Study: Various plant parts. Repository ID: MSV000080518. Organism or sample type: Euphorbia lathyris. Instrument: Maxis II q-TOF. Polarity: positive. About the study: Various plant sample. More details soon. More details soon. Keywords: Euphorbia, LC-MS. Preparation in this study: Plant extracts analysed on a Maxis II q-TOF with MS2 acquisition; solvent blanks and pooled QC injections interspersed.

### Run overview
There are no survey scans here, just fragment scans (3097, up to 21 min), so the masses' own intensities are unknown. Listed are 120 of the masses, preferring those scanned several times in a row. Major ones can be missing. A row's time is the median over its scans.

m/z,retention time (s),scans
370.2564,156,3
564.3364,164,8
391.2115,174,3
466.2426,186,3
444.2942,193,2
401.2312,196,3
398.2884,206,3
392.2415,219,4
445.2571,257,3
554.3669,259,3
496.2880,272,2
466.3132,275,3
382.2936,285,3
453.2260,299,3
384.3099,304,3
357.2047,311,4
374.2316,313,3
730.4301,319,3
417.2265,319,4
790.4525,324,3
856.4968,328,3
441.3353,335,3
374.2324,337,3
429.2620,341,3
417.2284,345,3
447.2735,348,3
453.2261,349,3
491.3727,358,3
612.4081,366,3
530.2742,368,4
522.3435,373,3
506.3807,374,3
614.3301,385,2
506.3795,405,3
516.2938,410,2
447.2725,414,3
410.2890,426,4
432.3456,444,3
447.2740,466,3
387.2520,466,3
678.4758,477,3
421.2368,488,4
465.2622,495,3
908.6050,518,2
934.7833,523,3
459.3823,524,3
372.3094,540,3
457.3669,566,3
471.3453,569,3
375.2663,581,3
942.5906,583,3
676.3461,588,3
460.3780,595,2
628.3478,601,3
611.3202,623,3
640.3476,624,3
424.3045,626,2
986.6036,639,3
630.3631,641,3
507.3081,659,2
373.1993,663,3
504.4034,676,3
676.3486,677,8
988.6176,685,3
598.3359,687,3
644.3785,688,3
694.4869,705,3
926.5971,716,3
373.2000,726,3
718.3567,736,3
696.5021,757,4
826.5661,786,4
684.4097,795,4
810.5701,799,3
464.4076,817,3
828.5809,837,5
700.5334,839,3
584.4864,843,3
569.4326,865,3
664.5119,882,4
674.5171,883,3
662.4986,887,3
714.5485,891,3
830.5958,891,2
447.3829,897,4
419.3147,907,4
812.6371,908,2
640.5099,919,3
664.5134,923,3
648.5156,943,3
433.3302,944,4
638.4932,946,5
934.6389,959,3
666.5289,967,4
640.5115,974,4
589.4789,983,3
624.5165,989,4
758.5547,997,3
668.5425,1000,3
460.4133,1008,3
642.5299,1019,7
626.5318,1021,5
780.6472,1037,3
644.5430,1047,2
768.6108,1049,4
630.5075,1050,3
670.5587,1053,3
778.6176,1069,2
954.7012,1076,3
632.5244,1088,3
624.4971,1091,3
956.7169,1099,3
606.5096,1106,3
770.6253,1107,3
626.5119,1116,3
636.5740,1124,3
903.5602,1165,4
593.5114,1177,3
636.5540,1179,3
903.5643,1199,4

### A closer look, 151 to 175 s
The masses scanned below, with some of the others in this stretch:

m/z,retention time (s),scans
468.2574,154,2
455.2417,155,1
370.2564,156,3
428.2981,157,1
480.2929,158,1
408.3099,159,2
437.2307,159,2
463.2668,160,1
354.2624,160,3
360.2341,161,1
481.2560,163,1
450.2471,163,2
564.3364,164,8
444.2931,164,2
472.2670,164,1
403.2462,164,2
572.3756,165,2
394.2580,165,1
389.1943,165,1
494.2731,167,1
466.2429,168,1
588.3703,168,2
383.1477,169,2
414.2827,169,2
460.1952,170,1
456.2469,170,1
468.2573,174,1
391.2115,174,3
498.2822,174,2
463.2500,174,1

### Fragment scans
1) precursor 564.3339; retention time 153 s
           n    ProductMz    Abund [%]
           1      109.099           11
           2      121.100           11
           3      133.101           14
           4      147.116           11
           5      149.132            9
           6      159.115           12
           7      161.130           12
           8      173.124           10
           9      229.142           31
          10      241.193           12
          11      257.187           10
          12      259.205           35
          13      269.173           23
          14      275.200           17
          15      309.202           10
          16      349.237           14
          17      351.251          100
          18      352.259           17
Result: C27H50NO11+; most likely C27H46O11 as [M+NH4]+. No structure assigned.
Peak assignments: 147.116 C11H15+; 229.142 C12H21O4+; 241.193 C18H25+; 257.187 C18H25O+; 259.205 C18H27O+; 269.173 C15H25O4+; 275.200 C18H27O2+; 351.251 C21H35O4+; 352.259 C21H36O4+•

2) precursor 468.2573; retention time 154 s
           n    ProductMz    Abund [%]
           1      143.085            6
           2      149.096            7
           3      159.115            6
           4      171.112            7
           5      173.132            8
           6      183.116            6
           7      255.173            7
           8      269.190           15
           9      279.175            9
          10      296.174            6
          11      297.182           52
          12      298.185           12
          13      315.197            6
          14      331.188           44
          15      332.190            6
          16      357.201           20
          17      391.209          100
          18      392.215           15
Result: C24H38NO8+; most likely C24H34O8 as [M+NH4]+. No structure assigned.
Peak assignments: 143.085 C11H11+; 149.096 C10H13O+; 173.132 C13H17+; 183.116 C14H15+; 255.173 C18H23O+; 269.190 C19H25O+; 331.188 C20H27O4+; 391.209 C22H31O6+

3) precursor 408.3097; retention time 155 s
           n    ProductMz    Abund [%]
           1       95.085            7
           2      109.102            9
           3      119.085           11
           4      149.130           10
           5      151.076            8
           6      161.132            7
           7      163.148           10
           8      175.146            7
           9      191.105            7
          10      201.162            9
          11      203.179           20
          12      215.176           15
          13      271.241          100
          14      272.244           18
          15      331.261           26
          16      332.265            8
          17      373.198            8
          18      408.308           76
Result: C24H42NO4+; most likely C24H38O4 as [M+NH4]+. No structure assigned. Likely class: Prenol lipids.
Peak assignments: 95.085 C7H11+; 119.085 C9H11+; 163.148 C12H19+; 175.146 C13H19+; 191.105 C12H15O2+; 201.162 C15H21+; 203.179 C15H23+; 271.241 C20H31+; 331.261 C22H35O2+; 408.308 C24H42NO4+ (precursor)

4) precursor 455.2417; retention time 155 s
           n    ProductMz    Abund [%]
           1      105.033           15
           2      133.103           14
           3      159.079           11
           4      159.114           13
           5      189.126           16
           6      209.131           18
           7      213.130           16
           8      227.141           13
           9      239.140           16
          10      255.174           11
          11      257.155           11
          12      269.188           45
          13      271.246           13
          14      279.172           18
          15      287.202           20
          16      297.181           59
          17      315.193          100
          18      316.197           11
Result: C27H35O6+; most likely C27H34O6 as [M+H]+. No structure assigned.
Peak assignments: 105.033 C7H5O+; 159.079 C11H11O+; 189.126 C13H17O+; 209.131 C16H17+; 227.141 C16H19O+; 239.140 C17H19O+; 255.174 C18H23O+; 269.188 C19H25O+; 279.172 C20H23O+; 315.193 C20H27O3+

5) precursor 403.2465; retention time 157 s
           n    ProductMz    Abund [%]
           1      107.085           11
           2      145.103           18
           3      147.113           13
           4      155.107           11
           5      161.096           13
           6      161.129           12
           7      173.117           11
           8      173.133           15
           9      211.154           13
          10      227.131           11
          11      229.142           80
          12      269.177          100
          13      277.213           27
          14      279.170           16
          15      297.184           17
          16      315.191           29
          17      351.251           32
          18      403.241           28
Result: Fragments with one fitting formula: 155.107 C9H15O2+, 107.085 C8H11+. Formula: undetermined. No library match.

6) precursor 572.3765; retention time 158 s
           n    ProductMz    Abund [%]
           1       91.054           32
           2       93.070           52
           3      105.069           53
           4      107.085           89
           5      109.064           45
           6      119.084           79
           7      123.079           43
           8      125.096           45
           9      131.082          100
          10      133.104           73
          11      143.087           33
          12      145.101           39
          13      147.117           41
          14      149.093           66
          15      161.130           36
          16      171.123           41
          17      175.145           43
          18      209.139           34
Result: Tentative composition C30H54NO9+.

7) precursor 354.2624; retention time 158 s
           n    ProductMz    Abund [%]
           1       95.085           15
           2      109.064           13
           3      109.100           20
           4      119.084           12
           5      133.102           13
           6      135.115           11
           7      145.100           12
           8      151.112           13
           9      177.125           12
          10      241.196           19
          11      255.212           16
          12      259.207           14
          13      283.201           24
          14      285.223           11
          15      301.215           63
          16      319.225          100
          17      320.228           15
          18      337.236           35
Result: C20H36NO4+; most likely C20H32O4 as [M+NH4]+. No structure assigned. This scan alone may not settle the call.
Peak assignments: 95.085 C7H11+; 109.064 C7H9O+; 109.100 C8H13+; 145.100 C11H13+; 151.112 C10H15O+; 301.215 C20H29O2+; 319.225 C20H31O3+; 337.236 C20H33O4+
Possible structures for C20H32O4 [M+NH4]+ (probability): Bicyclo Prostaglandin E1, CCCCC1C(=O)CCC2C(CCCCCCC(=O)O)C(=O)CC12 (0.18); something else (0.82)

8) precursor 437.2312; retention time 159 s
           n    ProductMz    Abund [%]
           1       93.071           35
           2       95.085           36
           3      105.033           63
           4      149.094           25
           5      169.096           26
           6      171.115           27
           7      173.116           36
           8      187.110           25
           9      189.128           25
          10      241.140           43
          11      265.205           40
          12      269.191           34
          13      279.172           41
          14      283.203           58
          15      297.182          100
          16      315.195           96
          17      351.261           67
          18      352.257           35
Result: Tentative composition C27H33O5+.
Peak assignments: 95.085 C7H11+; 105.033 C7H5O+; 149.094 C10H13O+; 173.116 C9H17O3+; 187.110 C13H15O+; 279.172 C20H23O+; 283.203 C20H27O+; 297.182 C20H25O2+; 315.195 C20H27O3+

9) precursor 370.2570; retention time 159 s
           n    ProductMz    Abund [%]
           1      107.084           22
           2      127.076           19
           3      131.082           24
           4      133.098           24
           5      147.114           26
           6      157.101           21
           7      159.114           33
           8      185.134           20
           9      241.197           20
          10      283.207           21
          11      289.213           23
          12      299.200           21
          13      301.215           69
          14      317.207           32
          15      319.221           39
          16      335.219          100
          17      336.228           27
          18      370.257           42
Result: Composition C20H36NO5+; not identified further.

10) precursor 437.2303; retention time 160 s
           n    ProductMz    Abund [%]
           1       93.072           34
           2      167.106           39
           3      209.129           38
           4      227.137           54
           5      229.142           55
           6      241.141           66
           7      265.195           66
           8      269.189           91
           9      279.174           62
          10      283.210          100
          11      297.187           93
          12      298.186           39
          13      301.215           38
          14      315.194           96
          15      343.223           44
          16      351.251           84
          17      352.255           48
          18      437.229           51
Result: Tentative composition C27H33O5+.

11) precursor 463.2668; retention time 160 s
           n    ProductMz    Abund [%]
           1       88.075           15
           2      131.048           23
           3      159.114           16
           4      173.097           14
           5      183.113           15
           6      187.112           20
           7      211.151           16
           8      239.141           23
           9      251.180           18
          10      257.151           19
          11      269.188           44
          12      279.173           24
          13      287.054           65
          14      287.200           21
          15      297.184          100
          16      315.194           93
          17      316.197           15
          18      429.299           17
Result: Tentative composition C26H39O7+.
Peak assignments: 131.048 C9H7O+; 187.112 C13H15O+; 239.141 C17H19O+; 257.151 C17H21O2+; 269.188 C19H25O+; 287.200 C19H27O2+; 297.184 C20H25O2+; 315.194 C20H27O3+

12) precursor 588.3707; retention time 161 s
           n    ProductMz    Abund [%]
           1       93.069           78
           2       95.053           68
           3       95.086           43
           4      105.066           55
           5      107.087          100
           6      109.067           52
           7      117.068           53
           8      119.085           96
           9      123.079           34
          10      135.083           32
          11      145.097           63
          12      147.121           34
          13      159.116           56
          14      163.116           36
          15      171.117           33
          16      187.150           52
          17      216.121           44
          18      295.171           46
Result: Fragments with one fitting formula: 159.116 C12H15+, 119.085 C9H11+, 95.086 C7H11+, 93.069 C7H9+. Formula: undetermined. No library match.

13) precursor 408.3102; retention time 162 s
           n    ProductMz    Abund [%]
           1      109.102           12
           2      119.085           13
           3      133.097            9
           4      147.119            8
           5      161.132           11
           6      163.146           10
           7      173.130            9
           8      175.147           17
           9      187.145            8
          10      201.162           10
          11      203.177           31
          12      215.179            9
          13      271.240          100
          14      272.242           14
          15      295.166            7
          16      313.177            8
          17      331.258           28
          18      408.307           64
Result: Fragments with one fitting formula: 119.085 C9H11+. Formula: undetermined. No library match.

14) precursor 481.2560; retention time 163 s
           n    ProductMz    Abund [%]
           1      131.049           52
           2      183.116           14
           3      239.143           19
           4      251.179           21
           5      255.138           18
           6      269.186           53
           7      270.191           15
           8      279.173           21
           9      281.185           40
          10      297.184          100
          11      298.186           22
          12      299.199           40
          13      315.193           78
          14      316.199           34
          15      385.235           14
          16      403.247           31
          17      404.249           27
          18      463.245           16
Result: C29H37O6+; most likely C29H36O6 as [M+H]+. No structure assigned.
Peak assignments: 131.049 C9H7O+; 183.116 C14H15+; 251.179 C19H23+; 255.138 C17H19O2+; 279.173 C20H23O+; 297.184 C20H25O2+; 299.199 C20H27O2+; 315.193 C20H27O3+; 385.235 C24H33O4+; 463.245 C29H35O5+
Possible structures for C29H36O6 [M+H]+ (probability): jolkinol A, CC1CC2(OC(=O)C=Cc3ccccc3)C(=O)C(CO)=CC3C(CCC4(C)OC4C2C1O)C3(C)C (0.18); something else (0.82)

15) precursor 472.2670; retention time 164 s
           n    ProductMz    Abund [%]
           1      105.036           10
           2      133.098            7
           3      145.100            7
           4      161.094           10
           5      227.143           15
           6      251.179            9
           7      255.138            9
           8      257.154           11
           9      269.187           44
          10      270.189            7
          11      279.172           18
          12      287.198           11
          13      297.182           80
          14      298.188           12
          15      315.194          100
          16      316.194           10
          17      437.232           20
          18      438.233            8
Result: C27H38NO6+; most likely C27H34O6 as [M+NH4]+. No structure assigned.
Peak assignments: 145.100 C11H13+; 251.179 C19H23+; 255.138 C17H19O2+; 257.154 C17H21O2+; 269.187 C19H25O+; 279.172 C20H23O+; 287.198 C19H27O2+; 297.182 C20H25O2+; 315.194 C20H27O3+; 437.232 C27H33O5+

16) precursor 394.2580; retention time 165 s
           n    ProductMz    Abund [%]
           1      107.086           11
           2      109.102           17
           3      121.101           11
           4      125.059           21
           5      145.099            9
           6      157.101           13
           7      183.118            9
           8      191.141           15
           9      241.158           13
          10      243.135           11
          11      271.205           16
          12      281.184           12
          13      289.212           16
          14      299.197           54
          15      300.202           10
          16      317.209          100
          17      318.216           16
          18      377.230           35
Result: C22H36NO5+; most likely C22H32O5 as [M+NH4]+. No structure assigned.
Peak assignments: 125.059 C7H9O2+; 157.101 C12H13+; 191.141 C13H19O+; 271.205 C19H27O+; 299.197 C20H27O2+; 317.209 C20H29O3+; 318.216 C20H30O3+•; 377.230 C22H33O5+

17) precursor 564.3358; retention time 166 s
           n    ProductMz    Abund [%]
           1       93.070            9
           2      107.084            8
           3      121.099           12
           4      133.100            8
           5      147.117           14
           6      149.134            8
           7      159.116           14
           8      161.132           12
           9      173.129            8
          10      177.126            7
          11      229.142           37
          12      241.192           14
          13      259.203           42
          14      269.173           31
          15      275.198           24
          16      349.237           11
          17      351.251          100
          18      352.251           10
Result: C27H50NO11+; most likely C27H46O11 as [M+NH4]+. No structure assigned.
Peak assignments: 93.070 C7H9+; 107.084 C8H11+; 147.117 C11H15+; 159.116 C12H15+; 177.126 C12H17O+; 229.142 C12H21O4+; 259.203 C18H27O+; 269.173 C15H25O4+; 275.198 C18H27O2+; 351.251 C21H35O4+

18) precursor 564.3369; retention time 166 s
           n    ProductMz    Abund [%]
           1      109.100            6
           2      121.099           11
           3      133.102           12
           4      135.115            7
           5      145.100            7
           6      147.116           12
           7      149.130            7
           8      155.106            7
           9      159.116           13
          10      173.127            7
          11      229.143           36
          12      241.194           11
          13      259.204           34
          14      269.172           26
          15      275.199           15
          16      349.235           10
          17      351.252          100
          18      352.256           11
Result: C27H50NO11+; most likely C27H46O11 as [M+NH4]+. No structure assigned.
Peak assignments: 109.100 C8H13+; 135.115 C10H15+; 145.100 C11H13+; 147.116 C11H15+; 155.106 C9H15O2+; 159.116 C12H15+; 229.143 C12H21O4+; 241.194 C18H25+; 259.204 C18H27O+; 269.172 C15H25O4+; 275.199 C18H27O2+; 351.252 C21H35O4+

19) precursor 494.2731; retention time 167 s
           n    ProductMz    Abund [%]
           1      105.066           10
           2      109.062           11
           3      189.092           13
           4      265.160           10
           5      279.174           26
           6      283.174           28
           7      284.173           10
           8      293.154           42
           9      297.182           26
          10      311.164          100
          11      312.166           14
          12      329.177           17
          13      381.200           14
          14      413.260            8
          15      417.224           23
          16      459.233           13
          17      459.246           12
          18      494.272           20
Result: Composition C26H40NO8+; not identified further. Some main peaks are unassigned, so the spectrum may be mixed.

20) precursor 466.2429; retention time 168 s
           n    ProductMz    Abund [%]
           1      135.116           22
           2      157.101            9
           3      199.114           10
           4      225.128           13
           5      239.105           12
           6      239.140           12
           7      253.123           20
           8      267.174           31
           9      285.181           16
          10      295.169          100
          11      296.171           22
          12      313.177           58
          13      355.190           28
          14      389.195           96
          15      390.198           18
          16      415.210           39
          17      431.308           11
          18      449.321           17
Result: C24H36NO8+; most likely C24H32O8 as [M+NH4]+. No structure assigned.
Peak assignments: 135.116 C10H15+; 157.101 C12H13+; 225.128 C16H17O+; 239.105 C16H15O2+; 267.174 C19H23O+; 313.177 C20H25O3+; 355.190 C22H27O4+; 389.195 C22H29O6+

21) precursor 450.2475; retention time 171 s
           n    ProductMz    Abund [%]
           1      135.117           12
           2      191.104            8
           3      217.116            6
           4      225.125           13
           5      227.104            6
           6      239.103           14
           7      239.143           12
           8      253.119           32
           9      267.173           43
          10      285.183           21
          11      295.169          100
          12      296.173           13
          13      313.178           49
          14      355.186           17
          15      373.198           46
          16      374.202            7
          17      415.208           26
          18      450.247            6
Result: Tentative composition C24H36NO7+. This scan alone may not settle the call.
Peak assignments: 225.125 C16H17O+; 227.104 C15H15O2+; 239.143 C17H19O+; 267.173 C19H23O+; 285.183 C19H25O2+; 313.178 C20H25O3+; 355.186 C22H27O4+; 373.198 C22H29O5+; 415.208 C24H31O6+; 450.247 C24H36NO7+ (precursor)

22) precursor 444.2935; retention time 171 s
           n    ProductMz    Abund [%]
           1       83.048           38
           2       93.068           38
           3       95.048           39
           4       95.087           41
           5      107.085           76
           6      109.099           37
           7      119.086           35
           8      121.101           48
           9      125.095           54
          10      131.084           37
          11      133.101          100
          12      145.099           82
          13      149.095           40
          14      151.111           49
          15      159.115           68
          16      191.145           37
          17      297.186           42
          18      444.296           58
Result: Fragments with one fitting formula: 151.111 C10H15O+, 119.086 C9H11+, 107.085 C8H11+. Formula: undetermined. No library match.

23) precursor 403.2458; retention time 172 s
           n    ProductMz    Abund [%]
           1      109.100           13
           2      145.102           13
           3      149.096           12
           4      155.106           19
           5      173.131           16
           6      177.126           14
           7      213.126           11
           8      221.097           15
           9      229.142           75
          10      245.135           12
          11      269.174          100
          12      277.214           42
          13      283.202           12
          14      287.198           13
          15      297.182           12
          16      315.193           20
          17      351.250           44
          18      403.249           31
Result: Tentative composition C24H35O5+.
Peak assignments: 109.100 C8H13+; 149.096 C10H13O+; 155.106 C9H15O2+; 173.131 C13H17+; 177.126 C12H17O+; 213.126 C15H17O+; 229.142 C12H21O4+; 269.174 C15H25O4+; 277.214 C18H29O2+; 283.202 C20H27O+; 287.198 C19H27O2+; 297.182 C20H25O2+; 315.193 C20H27O3+; 403.249 C24H35O5+ (precursor)

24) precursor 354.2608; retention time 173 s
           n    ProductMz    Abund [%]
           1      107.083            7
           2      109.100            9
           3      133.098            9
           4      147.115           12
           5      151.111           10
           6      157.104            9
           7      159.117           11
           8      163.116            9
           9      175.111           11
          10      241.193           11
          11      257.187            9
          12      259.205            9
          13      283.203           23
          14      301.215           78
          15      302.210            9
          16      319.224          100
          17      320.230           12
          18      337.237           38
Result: C20H36NO4+; most likely C20H32O4 as [M+NH4]+. No structure assigned.
Peak assignments: 109.100 C8H13+; 151.111 C10H15O+; 159.117 C12H15+; 175.111 C12H15O+; 241.193 C18H25+; 257.187 C18H25O+; 259.205 C18H27O+; 283.203 C20H27O+; 301.215 C20H29O2+; 302.210 C19H28NO2+; 319.224 C20H31O3+; 337.237 C20H33O4+

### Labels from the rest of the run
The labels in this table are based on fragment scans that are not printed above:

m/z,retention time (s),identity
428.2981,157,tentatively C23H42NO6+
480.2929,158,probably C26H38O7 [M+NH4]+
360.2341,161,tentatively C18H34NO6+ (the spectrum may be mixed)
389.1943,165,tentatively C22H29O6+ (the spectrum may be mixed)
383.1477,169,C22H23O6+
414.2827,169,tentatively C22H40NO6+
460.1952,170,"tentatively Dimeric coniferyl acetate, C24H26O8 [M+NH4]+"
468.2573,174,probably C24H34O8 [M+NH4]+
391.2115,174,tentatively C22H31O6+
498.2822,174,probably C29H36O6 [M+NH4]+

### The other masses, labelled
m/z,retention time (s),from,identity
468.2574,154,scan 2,probably C24H34O8 [M+NH4]+
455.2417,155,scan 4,probably C27H34O6 [M+H]+
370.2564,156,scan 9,probably C20H36NO5+
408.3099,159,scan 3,probably C24H38O4 [M+NH4]+
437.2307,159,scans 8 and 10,tentatively C27H33O5+
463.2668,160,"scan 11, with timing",probably [M+H]+ of the molecule that gives 480.2929 (C26H38O7)
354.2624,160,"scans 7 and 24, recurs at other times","probably C20H32O4 [M+NH4]+ (perhaps background, or a peak's tail)"
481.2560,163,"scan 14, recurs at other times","probably C29H36O6 [M+H]+ (perhaps background, or a peak's tail)"
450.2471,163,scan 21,tentatively C24H36NO7+
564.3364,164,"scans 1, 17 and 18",probably C27H46O11 [M+NH4]+
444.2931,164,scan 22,unlabelled
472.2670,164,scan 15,probably C27H34O6 [M+NH4]+
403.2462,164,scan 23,tentatively C24H35O5+
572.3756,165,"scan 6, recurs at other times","tentatively C30H54NO9+ (perhaps background, or a peak's tail)"
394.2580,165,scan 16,probably C22H32O5 [M+NH4]+
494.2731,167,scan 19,probably C26H40NO8+ (the spectrum may be mixed)
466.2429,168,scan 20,probably C24H32O8 [M+NH4]+
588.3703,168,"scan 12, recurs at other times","unlabelled (perhaps background, or a peak's tail)"
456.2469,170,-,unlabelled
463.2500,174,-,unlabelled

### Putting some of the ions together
- At 158 s, 2 masses probably come from one molecule, C26H38O7: 480.2929 [M+NH4]+ and 463.2668 [M+H]+.